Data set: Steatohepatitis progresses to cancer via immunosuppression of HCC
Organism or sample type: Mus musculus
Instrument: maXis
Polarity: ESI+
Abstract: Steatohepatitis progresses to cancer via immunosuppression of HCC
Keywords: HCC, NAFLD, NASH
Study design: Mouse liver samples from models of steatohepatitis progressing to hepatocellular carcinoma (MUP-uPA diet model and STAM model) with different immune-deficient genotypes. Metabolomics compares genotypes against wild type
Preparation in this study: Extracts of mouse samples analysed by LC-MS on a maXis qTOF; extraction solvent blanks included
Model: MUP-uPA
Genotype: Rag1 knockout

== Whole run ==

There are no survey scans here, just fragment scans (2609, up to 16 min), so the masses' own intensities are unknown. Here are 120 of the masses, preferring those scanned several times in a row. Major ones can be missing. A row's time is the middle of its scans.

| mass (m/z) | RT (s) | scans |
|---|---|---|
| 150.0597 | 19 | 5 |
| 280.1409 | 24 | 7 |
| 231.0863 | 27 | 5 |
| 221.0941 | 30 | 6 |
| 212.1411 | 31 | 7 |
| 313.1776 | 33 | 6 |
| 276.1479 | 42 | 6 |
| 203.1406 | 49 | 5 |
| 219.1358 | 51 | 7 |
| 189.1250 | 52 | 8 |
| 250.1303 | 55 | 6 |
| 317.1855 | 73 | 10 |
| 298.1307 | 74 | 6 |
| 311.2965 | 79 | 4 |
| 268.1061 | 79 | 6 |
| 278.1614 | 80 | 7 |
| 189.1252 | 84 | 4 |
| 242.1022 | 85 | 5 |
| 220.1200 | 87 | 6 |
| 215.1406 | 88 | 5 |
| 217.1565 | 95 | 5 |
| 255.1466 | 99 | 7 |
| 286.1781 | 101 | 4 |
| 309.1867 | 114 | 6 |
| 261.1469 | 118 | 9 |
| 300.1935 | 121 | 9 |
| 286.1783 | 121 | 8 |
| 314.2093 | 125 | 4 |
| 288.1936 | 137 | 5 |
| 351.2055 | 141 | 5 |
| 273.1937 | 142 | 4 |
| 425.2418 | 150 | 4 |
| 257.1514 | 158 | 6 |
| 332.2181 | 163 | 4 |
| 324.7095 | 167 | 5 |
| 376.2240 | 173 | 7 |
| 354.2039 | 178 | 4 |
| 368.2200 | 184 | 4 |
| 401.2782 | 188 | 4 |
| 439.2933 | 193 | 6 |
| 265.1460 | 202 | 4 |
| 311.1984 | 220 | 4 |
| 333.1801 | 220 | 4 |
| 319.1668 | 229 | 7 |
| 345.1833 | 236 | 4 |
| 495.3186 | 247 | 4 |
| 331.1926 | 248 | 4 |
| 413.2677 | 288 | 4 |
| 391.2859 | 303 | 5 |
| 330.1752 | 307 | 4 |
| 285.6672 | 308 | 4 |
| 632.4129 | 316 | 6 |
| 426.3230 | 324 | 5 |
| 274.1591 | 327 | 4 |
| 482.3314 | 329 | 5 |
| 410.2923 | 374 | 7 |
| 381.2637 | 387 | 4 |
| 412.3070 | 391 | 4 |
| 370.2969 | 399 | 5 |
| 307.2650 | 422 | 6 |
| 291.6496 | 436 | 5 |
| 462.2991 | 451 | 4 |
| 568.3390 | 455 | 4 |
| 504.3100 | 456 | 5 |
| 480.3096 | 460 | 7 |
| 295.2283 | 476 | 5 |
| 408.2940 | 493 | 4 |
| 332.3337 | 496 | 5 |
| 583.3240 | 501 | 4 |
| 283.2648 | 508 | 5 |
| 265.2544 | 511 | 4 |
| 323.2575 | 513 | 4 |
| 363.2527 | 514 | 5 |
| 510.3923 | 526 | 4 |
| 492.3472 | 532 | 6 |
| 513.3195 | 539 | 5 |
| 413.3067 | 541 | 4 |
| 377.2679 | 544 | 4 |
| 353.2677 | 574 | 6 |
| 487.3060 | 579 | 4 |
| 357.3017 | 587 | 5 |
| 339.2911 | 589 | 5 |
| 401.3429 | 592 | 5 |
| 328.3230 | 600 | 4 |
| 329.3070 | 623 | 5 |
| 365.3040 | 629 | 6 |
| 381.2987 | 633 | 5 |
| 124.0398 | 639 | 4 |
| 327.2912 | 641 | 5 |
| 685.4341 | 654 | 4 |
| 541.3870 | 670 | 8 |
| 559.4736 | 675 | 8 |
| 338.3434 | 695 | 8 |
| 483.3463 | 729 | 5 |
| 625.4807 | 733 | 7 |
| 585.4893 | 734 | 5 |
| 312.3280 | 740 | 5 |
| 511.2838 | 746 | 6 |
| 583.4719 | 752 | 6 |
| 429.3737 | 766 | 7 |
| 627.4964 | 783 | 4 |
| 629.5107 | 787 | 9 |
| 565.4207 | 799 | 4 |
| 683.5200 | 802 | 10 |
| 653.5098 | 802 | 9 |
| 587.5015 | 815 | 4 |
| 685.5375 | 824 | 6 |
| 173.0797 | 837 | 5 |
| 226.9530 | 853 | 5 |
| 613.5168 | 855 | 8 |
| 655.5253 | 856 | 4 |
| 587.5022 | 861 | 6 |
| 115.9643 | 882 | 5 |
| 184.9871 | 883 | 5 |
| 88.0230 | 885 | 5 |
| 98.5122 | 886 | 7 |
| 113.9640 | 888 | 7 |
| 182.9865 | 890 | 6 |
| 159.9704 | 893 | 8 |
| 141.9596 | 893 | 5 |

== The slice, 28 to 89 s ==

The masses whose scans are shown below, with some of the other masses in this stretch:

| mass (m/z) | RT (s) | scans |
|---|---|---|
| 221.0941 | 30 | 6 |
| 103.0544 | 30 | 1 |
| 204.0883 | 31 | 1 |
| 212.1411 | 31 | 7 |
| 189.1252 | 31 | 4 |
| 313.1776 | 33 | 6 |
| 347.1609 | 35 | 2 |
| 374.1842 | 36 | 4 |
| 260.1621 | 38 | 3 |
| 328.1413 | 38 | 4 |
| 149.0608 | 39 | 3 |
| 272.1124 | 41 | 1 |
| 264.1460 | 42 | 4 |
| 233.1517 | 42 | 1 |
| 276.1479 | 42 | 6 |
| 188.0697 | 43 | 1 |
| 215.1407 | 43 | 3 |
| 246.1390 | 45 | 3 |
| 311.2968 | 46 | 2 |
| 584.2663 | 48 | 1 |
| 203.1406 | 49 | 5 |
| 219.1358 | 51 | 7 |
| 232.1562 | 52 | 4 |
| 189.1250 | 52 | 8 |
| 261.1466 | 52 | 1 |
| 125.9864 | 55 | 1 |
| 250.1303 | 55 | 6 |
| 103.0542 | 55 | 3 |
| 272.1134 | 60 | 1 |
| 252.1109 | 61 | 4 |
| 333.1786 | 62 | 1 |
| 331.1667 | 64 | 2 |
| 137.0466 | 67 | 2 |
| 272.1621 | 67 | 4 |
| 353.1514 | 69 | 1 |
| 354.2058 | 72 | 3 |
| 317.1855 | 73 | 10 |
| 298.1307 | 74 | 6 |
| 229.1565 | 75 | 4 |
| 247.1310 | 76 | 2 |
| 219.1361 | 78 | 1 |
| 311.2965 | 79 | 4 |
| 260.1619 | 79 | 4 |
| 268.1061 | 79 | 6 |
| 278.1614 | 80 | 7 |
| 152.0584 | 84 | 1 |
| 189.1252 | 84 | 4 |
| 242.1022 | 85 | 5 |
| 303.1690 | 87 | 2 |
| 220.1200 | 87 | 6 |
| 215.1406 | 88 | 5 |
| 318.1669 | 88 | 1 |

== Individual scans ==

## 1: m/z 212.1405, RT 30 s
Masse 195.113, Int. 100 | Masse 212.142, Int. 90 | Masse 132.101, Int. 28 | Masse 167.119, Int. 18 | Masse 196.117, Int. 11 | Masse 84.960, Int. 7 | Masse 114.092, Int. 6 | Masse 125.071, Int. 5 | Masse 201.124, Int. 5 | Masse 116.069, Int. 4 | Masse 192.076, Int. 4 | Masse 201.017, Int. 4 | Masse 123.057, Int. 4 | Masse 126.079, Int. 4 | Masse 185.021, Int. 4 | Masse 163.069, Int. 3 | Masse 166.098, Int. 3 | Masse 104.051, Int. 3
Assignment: Composition C10H18N3O2+; not identified further. (p = 0.99).
Peak formulas, by exact mass: 212.142 C10H18N3O2+ (precursor); 195.113 C10H15N2O2+ (loss of NH3); 167.119 C9H15N2O+ (loss of CH3NO); 132.101 C6H14NO2+ (loss of C4H4N2); 125.071 C6H9N2O+ (loss of C4H9NO); 114.092 C6H12NO+ (loss of C4H6N2O)
Candidates for C10H17N3O2 [M+H]+, with the chance of each: NCCCC1NC(=O)C2CCCN2C1=O 28%; not listed 72%

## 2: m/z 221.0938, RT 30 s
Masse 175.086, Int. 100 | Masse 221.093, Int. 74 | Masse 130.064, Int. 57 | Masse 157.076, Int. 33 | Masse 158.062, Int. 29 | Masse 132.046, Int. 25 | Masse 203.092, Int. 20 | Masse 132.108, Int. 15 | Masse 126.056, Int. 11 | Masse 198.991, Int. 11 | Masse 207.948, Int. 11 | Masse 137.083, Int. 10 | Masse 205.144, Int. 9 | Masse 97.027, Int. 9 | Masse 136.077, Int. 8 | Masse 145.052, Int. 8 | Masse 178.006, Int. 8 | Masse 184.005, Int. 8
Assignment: Tentative composition C11H13N2O3+. (p = 0.61).
Peak formulas, by exact mass: 221.093 C11H13N2O3+ (precursor); 175.086 C10H11N2O+ (loss of CH2O2); 158.062 C10H8NO+ (loss of CH5NO2); 157.076 C10H9N2+ (loss of CH2O2 + H2O); 136.077 C8H10NO+ (loss of C3H3NO2); 132.046 C8H6NO+ (loss of C3H7NO2); 126.056 C6H8NO2+ (loss of C5H5NO); 97.027 C5H5O2+

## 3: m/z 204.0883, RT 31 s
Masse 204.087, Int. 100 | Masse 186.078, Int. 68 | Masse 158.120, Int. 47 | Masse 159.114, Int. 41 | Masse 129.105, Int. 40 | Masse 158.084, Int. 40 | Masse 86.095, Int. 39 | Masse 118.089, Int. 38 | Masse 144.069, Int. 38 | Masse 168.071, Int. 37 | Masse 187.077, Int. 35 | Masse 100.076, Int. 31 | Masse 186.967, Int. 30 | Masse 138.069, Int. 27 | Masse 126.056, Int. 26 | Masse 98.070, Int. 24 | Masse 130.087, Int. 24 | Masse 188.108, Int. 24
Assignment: Ion C8H14NO5+, likely [M+H]+ of C8H13NO5; structure open.

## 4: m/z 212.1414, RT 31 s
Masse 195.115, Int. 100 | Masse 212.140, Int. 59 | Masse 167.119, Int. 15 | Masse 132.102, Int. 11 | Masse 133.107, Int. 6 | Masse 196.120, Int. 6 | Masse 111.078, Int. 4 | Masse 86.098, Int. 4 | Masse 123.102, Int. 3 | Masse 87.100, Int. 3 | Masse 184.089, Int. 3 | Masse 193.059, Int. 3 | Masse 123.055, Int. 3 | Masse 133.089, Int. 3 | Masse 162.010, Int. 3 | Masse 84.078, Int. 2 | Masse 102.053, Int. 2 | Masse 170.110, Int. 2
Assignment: Composition C10H18N3O2+; not identified further. (p = 0.99).
Peak formulas, by exact mass: 212.140 C10H18N3O2+ (precursor); 195.115 C10H15N2O2+ (loss of NH3); 167.119 C9H15N2O+ (loss of CH3NO); 132.102 C6H14NO2+ (loss of C4H4N2)
Candidates for C10H17N3O2 [M+H]+, with the chance of each: NCCCC1NC(=O)C2CCCN2C1=O 28%; not listed 72%

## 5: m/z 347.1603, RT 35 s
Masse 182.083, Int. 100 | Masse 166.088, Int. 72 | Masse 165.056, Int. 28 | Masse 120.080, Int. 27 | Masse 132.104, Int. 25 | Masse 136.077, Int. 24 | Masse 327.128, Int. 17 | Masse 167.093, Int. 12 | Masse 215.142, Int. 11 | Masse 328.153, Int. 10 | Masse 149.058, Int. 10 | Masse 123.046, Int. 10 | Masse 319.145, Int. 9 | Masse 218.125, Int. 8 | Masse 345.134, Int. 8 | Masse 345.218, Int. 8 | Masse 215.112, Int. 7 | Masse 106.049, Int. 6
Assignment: Tentative composition C18H23N2O5+. This scan alone may not settle the call. (p = 0.68).
Peak formulas, by exact mass: 182.083 C9H12NO3+; 166.088 C9H12NO2+; 165.056 C9H9O3+; 136.077 C8H10NO+; 132.104 C6H14NO2+; 123.046 C7H7O2+; 120.080 C8H10N+; 106.049 C3H8NO3+

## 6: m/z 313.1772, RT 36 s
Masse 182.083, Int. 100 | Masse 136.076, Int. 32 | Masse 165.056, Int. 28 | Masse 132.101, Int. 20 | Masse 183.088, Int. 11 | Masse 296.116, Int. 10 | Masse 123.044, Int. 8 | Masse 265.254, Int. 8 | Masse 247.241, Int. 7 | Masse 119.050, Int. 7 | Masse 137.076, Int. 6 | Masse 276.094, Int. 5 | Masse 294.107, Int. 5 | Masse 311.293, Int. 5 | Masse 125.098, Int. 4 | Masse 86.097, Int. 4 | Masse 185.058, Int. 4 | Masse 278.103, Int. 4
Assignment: Tentative formulas, best first: C15H25N2O5+ 0.20. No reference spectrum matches.

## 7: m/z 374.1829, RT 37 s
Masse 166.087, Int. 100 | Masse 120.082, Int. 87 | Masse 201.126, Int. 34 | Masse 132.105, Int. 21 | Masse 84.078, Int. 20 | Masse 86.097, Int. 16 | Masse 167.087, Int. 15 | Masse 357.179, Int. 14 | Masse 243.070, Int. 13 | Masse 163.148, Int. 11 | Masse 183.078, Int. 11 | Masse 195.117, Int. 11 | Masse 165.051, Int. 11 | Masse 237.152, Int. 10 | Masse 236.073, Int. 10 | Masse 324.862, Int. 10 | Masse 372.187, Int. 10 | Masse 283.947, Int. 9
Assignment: Fragments with one fitting formula: 86.097 C5H12N+. Formula: undetermined. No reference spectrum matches.

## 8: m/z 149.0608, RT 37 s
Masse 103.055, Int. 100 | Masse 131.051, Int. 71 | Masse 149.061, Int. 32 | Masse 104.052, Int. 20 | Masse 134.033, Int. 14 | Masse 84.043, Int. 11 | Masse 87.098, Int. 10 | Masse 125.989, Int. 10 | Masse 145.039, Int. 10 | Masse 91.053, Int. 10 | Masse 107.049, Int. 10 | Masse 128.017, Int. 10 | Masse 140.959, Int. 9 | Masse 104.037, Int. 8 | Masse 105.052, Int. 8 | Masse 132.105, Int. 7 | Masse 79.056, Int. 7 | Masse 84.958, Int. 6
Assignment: Ion C9H9O2+, likely [M+H]+ of C9H8O2; structure open. (p = 0.91).
Peak formulas, by exact mass: 149.061 C9H9O2+ (precursor); 131.051 C9H7O+ (loss of H2O); 107.049 C7H7O+ (loss of C2H2O); 103.055 C8H7+ (loss of CH2O2); 91.053 C7H7+ (loss of C2H2O2); 79.056 C6H7+ (loss of C3H2O2)

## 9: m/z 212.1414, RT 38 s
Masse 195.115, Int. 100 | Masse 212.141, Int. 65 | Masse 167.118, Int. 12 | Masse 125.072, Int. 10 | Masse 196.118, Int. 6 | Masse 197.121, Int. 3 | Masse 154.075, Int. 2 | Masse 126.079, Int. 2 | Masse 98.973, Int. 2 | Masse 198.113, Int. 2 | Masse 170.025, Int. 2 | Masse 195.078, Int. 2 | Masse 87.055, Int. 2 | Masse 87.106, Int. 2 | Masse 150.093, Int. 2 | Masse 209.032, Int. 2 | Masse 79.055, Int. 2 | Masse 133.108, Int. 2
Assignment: Composition C10H18N3O2+; not identified further. (p = 0.99).
Peak formulas, by exact mass: 212.141 C10H18N3O2+ (precursor); 195.115 C10H15N2O2+ (loss of NH3); 167.118 C9H15N2O+ (loss of CH3NO); 125.072 C6H9N2O+ (loss of C4H9NO)
Candidates, with the chance of each: O=C1C2CCCN2C(=O)C2CCCN12 as [M+NH4]+ 17%; NCCCC1NC(=O)C2CCCN2C1=O as [M+H]+ 4%; not listed 79%

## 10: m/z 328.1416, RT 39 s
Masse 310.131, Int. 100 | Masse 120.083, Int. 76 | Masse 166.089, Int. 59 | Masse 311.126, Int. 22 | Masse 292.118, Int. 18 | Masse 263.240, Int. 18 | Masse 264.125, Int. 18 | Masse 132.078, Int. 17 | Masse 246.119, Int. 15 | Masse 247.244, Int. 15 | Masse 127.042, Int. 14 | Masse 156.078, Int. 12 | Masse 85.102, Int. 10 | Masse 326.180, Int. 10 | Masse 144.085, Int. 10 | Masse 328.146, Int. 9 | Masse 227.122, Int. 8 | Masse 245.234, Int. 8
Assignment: Ion C15H22NO7+, likely [M+H]+ of C15H21NO7; structure open. (p = 0.91).
Peak formulas, by exact mass: 310.131 C15H20NO6+ (loss of H2O); 292.118 C15H18NO5+ (loss of 2 H2O); 264.125 C14H18NO4+ (loss of CH2O2 + H2O); 166.089 C9H12NO2+; 120.083 C8H10N+; 85.102 C6H13+

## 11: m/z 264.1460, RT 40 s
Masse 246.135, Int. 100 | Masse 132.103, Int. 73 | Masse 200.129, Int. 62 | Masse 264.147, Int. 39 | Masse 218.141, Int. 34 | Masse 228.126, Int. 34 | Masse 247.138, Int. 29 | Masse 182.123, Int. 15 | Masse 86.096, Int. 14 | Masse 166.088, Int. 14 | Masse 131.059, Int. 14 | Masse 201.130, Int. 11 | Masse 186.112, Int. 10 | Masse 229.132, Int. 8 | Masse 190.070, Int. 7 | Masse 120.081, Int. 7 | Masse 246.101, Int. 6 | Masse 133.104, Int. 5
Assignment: Ion C11H22NO6+, likely [M+H]+ of C11H21NO6; structure open. (p = 0.95).
Peak formulas, by exact mass: 264.147 C11H22NO6+ (precursor); 246.135 C11H20NO5+ (loss of H2O); 228.126 C11H18NO4+ (loss of 2 H2O); 218.141 C10H20NO4+ (loss of CH2O2); 200.129 C10H18NO3+ (loss of CH2O2 + H2O); 190.070 C7H12NO5+ (loss of C4H10O); 186.112 C9H16NO3+ (loss of C2H6O3); 166.088 C9H12NO2+; 132.103 C6H14NO2+; 120.081 C8H10N+; 86.096 C5H12N+
Candidates for C11H21NO6 [M+H]+, with the chance of each: CC(C)CC(NCC(=O)C(O)C(O)CO)C(=O)O 19%; CC(C)CC(NCC1(O)OCC(O)C1O)C(=O)O (in silico) 11%; CCC(C)C(NCC(=O)C(O)C(O)CO)C(=O)O 4%; not listed 66%

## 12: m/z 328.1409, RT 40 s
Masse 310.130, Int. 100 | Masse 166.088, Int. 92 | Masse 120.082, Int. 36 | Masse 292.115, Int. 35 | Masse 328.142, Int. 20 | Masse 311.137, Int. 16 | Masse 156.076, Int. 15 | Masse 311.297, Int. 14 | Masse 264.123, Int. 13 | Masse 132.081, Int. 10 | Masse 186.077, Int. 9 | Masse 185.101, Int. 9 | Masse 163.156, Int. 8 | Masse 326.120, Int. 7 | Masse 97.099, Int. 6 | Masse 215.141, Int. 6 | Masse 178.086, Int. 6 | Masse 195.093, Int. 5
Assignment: Ion C15H22NO7+, likely [M+H]+ of C15H21NO7; structure open. (p = 0.83).
Peak formulas, by exact mass: 328.142 C15H22NO7+ (precursor); 310.130 C15H20NO6+ (loss of H2O); 264.123 C14H18NO4+ (loss of CH2O2 + H2O); 186.077 C8H12NO4+; 178.086 C10H12NO2+; 166.088 C9H12NO2+; 132.081 C9H10N+; 120.082 C8H10N+

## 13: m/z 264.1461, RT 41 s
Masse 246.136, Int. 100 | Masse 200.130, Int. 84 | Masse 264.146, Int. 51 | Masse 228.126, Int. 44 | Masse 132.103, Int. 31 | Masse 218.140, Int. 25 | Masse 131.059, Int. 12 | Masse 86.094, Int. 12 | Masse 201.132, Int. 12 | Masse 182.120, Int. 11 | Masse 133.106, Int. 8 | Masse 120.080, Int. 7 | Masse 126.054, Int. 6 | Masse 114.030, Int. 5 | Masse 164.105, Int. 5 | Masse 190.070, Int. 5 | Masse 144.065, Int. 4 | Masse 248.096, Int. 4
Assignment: Ion C11H22NO6+, likely [M+H]+ of C11H21NO6; structure open. (p = 0.96).
Peak formulas, by exact mass: 264.146 C11H22NO6+ (precursor); 246.136 C11H20NO5+ (loss of H2O); 228.126 C11H18NO4+ (loss of 2 H2O); 218.140 C10H20NO4+ (loss of CH2O2); 200.130 C10H18NO3+ (loss of CH2O2 + H2O); 190.070 C7H12NO5+ (loss of C4H10O); 182.120 C10H16NO2+; 144.065 C6H10NO3+; 132.103 C6H14NO2+; 126.054 C6H8NO2+; 120.080 C8H10N+
Candidates for C11H21NO6 [M+H]+, with the chance of each: CC(C)CC(NCC(=O)C(O)C(O)CO)C(=O)O 19%; CC(C)CC(NCC1(O)OCC(O)C1O)C(=O)O (in silico) 11%; CCC(C)C(NCC(=O)C(O)C(O)CO)C(=O)O 4%; not listed 66%

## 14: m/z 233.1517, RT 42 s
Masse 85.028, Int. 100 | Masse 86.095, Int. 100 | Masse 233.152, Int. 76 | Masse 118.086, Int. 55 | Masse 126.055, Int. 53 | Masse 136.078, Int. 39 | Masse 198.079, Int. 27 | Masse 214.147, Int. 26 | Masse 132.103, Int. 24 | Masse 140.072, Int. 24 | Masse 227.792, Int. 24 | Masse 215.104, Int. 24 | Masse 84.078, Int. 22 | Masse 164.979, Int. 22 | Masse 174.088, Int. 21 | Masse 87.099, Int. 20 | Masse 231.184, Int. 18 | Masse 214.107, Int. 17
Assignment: Composition C10H21N2O4+; not identified further. This scan alone may not settle the call.

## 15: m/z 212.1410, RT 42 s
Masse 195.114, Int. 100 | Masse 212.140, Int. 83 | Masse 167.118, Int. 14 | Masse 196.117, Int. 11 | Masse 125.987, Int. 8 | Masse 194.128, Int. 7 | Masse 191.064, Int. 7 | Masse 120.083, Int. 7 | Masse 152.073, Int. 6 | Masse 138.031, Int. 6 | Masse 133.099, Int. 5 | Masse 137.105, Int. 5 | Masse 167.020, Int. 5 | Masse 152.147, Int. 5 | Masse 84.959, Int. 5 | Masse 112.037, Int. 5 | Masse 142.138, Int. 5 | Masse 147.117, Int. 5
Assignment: Composition C10H18N3O2+; not identified further. This scan alone may not settle the call. (p = 0.97).
Peak formulas, by exact mass: 212.140 C10H18N3O2+ (precursor); 195.114 C10H15N2O2+ (loss of NH3); 194.128 C10H16N3O+ (loss of H2O); 167.118 C9H15N2O+ (loss of CH3NO); 152.073 C8H10NO2+ (loss of C2H8N2); 133.099 C5H13N2O2+ (loss of C5H5N); 120.083 C8H10N+ (loss of C2H8N2O2)
Candidates, with the chance of each: O=C1C2CCCN2C(=O)C2CCCN12 as [M+NH4]+ 15%; NCCCC1NC(=O)C2CCCN2C1=O as [M+H]+ 4%; not listed 81%

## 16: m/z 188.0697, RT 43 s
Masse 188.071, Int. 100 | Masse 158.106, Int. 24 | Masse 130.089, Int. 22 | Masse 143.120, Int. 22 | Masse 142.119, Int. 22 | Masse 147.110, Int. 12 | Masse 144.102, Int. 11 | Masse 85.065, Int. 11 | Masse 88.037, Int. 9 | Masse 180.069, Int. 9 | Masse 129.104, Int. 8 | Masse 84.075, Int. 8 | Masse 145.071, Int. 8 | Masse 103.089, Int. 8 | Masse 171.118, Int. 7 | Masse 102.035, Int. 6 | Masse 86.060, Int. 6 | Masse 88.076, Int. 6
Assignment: Composition C9H11NNaO2+; not identified further. This ion alone may not settle the call.

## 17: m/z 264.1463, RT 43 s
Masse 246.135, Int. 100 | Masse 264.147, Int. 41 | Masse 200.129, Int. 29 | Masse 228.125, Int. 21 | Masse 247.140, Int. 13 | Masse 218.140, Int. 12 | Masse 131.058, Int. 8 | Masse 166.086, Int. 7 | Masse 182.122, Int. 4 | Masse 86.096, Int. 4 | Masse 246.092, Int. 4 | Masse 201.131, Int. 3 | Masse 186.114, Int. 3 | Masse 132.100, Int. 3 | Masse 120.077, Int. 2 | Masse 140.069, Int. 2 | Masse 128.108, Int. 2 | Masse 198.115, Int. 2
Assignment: Ion C11H22NO6+, likely [M+H]+ of C11H21NO6; structure open. (p = 0.98).
Peak formulas, by exact mass: 264.147 C11H22NO6+ (precursor); 246.135 C11H20NO5+ (loss of H2O); 228.125 C11H18NO4+ (loss of 2 H2O); 218.140 C10H20NO4+ (loss of CH2O2); 200.129 C10H18NO3+ (loss of CH2O2 + H2O); 166.086 C9H12NO2+
Candidates for C11H21NO6 [M+H]+, with the chance of each: CC(C)CC(NCC(=O)C(O)C(O)CO)C(=O)O 19%; CC(C)CC(NCC1(O)OCC(O)C1O)C(=O)O (in silico) 11%; CCC(C)C(NCC(=O)C(O)C(O)CO)C(=O)O 4%; not listed 66%

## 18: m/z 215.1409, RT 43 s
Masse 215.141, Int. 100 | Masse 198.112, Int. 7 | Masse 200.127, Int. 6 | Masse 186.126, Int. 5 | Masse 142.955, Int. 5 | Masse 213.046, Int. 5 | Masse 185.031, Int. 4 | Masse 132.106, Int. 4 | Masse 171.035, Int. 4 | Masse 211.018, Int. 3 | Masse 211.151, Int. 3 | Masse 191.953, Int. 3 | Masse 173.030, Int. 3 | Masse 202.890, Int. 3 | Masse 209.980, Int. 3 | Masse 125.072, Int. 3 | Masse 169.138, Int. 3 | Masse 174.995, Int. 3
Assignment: Tentative composition C10H19N2O3+. This scan alone may not settle the call.

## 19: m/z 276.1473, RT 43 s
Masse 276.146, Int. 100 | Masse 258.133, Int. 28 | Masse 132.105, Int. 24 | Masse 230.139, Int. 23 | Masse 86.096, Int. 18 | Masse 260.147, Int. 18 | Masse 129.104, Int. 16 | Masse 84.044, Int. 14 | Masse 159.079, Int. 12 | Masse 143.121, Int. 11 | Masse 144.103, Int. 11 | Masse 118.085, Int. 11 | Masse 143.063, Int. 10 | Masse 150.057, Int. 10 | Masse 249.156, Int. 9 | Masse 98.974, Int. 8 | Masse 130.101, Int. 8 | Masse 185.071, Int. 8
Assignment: Tentative composition C12H22NO6+. This scan alone may not settle the call.

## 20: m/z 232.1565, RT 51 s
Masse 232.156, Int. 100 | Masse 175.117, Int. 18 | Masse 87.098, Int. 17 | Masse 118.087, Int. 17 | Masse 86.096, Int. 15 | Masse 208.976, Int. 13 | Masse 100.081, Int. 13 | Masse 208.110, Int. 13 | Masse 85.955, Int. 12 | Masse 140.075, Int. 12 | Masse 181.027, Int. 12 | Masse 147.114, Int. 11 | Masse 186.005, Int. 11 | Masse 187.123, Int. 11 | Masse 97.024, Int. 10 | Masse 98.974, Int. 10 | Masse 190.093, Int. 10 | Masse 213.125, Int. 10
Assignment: Fragments with one fitting formula: 118.087 C5H12NO2+, 86.096 C5H12N+. Formula: undetermined. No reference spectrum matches.

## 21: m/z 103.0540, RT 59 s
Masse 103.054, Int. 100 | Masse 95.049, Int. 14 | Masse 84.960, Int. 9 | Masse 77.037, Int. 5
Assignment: Tentative composition C8H7+. This scan alone may not settle the call.

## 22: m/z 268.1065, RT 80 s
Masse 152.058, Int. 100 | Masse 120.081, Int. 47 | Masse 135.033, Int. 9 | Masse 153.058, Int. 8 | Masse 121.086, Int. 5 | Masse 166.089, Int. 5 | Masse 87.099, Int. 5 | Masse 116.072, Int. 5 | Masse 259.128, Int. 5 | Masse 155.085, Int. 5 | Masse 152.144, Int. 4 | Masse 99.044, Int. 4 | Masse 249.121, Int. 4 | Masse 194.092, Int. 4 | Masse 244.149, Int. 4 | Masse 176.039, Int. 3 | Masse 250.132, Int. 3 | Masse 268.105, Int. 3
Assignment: Tentatively 2'-Deoxyguanosine, N=c1nc(O)c2ncn(C3CC(O)C(CO)O3)c2[nH]1 (C10H13N5O4, [M+H]+). (p = 0.56).
Peak formulas, by exact mass: 268.105 C10H14N5O4+ (precursor); 152.058 C5H6N5O+; 120.081 C8H10N+; 116.072 C5H10NO2+; 99.044 C5H7O2+
Candidates for C10H13N5O4 [M+H]+, with the chance of each: 2'-Deoxyguanosine, N=c1nc(O)c2ncn(C3CC(O)C(CO)O3)c2[nH]1 56%; Nc1nc(=O)c2ncn(C3OC(CO)CC3O)c2[nH]1 4%; not listed 40%

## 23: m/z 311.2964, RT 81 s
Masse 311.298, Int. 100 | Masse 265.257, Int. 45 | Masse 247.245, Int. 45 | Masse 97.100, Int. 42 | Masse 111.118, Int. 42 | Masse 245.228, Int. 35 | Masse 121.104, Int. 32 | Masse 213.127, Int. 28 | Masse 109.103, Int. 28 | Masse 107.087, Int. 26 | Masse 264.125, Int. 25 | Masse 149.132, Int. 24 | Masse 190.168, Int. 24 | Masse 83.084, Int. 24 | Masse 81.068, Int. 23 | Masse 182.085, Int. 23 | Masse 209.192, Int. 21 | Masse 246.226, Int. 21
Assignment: Tentatively the lipid FA 18:1 ethyl ester (C20H38O2, [M+H]+).

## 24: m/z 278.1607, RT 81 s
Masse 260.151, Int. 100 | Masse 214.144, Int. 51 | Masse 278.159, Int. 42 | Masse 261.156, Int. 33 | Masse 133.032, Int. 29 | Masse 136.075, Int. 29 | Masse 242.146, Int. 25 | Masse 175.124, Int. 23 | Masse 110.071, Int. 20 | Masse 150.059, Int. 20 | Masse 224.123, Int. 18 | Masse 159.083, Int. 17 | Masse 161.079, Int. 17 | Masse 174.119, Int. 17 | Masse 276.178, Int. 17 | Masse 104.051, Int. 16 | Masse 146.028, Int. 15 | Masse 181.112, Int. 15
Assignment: Composition C12H24NO6+; not identified further. This scan alone may not settle the call.

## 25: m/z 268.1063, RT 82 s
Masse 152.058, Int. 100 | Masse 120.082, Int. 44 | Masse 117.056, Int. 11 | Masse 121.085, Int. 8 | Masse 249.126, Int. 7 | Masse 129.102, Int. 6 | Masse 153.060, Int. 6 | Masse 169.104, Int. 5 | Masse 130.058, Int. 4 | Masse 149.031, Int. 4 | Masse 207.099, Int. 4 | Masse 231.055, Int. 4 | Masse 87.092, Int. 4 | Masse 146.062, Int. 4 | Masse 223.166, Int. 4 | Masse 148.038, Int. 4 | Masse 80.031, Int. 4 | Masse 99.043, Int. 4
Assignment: Tentatively 2'-Deoxyguanosine, N=c1nc(O)c2ncn(C3CC(O)C(CO)O3)c2[nH]1 (C10H13N5O4, [M+H]+). (p = 0.55). Class: Purine nucleosides.
Peak formulas, by exact mass: 152.058 C5H6N5O+; 120.082 C8H10N+; 117.056 C5H9O3+
Candidates for C10H13N5O4 [M+H]+, with the chance of each: 2'-Deoxyguanosine, N=c1nc(O)c2ncn(C3CC(O)C(CO)O3)c2[nH]1 55%; Nc1nc(=O)c2ncn(C3OC(CO)CC3O)c2[nH]1 4%; not listed 41%

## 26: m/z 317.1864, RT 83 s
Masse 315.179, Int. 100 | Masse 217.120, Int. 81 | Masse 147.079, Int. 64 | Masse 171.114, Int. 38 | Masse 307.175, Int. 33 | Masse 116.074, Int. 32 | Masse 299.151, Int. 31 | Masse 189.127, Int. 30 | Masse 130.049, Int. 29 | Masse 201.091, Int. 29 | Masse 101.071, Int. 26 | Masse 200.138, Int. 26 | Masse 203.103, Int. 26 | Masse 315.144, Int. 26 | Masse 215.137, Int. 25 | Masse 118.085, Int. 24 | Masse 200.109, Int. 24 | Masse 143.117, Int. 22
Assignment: Tentative composition C13H25N4O5+. This scan alone may not settle the call. (p = 0.61).
Peak formulas, by exact mass: 217.120 C9H17N2O4+; 203.103 C8H15N2O4+; 200.138 C9H18N3O2+; 171.114 C8H15N2O2+; 143.117 C7H15N2O+; 130.049 C5H8NO3+; 101.071 C4H9N2O+

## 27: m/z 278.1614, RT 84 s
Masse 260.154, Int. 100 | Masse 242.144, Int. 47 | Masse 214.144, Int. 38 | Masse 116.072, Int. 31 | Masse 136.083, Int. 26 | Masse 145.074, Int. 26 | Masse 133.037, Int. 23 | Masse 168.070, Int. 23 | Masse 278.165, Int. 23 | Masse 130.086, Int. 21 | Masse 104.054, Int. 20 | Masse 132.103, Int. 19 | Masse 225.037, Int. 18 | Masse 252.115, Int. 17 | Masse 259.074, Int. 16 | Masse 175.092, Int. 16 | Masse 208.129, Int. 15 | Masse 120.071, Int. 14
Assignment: Composition C12H24NO6+; not identified further. This scan alone may not settle the call.

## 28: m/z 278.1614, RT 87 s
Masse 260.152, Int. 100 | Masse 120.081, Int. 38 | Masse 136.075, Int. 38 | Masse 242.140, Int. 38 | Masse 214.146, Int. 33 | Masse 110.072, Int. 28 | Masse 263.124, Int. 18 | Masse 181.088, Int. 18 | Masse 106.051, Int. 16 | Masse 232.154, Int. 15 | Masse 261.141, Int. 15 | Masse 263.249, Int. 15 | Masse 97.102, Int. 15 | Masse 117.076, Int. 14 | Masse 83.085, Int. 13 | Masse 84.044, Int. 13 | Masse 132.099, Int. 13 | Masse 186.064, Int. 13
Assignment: Ion C12H24NO6+, likely [M+H]+ of C12H23NO6; structure open. This scan alone may not settle the call. (p = 0.90).
Peak formulas, by exact mass: 260.152 C12H22NO5+ (loss of H2O); 242.140 C12H20NO4+ (loss of 2 H2O); 232.154 C11H22NO4+ (loss of CH2O2); 214.146 C11H20NO3+ (loss of CH2O2 + H2O); 181.088 C10H13O3+; 136.075 C8H10NO+; 120.081 C8H10N+; 106.051 C3H8NO3+; 97.102 C7H13+; 84.044 C4H6NO+; 83.085 C6H11+

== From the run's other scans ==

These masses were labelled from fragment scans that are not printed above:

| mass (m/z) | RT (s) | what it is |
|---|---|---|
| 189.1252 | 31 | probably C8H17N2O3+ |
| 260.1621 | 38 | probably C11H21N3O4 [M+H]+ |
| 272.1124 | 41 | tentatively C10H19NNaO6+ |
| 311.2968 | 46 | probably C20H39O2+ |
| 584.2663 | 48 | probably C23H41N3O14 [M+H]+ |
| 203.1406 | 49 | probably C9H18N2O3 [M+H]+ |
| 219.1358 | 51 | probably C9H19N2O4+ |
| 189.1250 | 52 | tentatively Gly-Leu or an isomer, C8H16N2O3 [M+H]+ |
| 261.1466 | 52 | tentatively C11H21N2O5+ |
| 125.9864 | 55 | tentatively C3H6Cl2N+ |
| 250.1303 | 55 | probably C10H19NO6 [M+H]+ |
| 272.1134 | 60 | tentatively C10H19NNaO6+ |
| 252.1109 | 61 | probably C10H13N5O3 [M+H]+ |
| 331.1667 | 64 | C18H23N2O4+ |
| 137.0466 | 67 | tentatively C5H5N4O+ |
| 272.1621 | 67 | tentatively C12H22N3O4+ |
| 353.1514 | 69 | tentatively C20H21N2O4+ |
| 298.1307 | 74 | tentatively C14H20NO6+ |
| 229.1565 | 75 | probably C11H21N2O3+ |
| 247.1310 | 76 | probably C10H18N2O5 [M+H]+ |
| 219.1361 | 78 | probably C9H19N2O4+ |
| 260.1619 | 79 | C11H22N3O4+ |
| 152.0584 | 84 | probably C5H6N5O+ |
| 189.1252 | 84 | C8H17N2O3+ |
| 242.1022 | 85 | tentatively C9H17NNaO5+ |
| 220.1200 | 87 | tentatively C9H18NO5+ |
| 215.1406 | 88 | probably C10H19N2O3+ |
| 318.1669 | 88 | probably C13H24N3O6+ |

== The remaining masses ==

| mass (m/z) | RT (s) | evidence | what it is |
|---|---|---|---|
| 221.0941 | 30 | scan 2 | tentatively C11H13N2O3+ |
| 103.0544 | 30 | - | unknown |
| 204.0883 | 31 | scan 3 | probably C8H13NO5 [M+H]+ |
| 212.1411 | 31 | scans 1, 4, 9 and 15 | C10H18N3O2+ |
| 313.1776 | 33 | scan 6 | unknown |
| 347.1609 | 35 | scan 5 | tentatively C18H23N2O5+ |
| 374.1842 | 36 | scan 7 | unknown |
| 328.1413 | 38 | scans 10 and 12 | probably C15H21NO7 [M+H]+ |
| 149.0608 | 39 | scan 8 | probably C9H8O2 [M+H]+ |
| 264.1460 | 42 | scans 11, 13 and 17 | probably C11H21NO6 [M+H]+ |
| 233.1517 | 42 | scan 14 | probably C10H21N2O4+ |
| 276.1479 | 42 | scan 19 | tentatively C12H22NO6+ |
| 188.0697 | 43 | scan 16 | probably C9H11NNaO2+ |
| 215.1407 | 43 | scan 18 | tentatively C10H19N2O3+ |
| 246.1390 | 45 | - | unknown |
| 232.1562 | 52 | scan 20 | unknown |
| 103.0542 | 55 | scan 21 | tentatively C8H7+ |
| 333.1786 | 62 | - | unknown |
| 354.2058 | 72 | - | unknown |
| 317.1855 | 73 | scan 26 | tentatively C13H25N4O5+ |
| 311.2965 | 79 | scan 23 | tentatively FA 18:1 ethyl ester, C20H38O2 [M+H]+ |
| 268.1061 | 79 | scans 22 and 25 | tentatively 2'-Deoxyguanosine, C10H13N5O4 [M+H]+ |
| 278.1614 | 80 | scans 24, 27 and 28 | probably C12H23NO6 [M+H]+ |
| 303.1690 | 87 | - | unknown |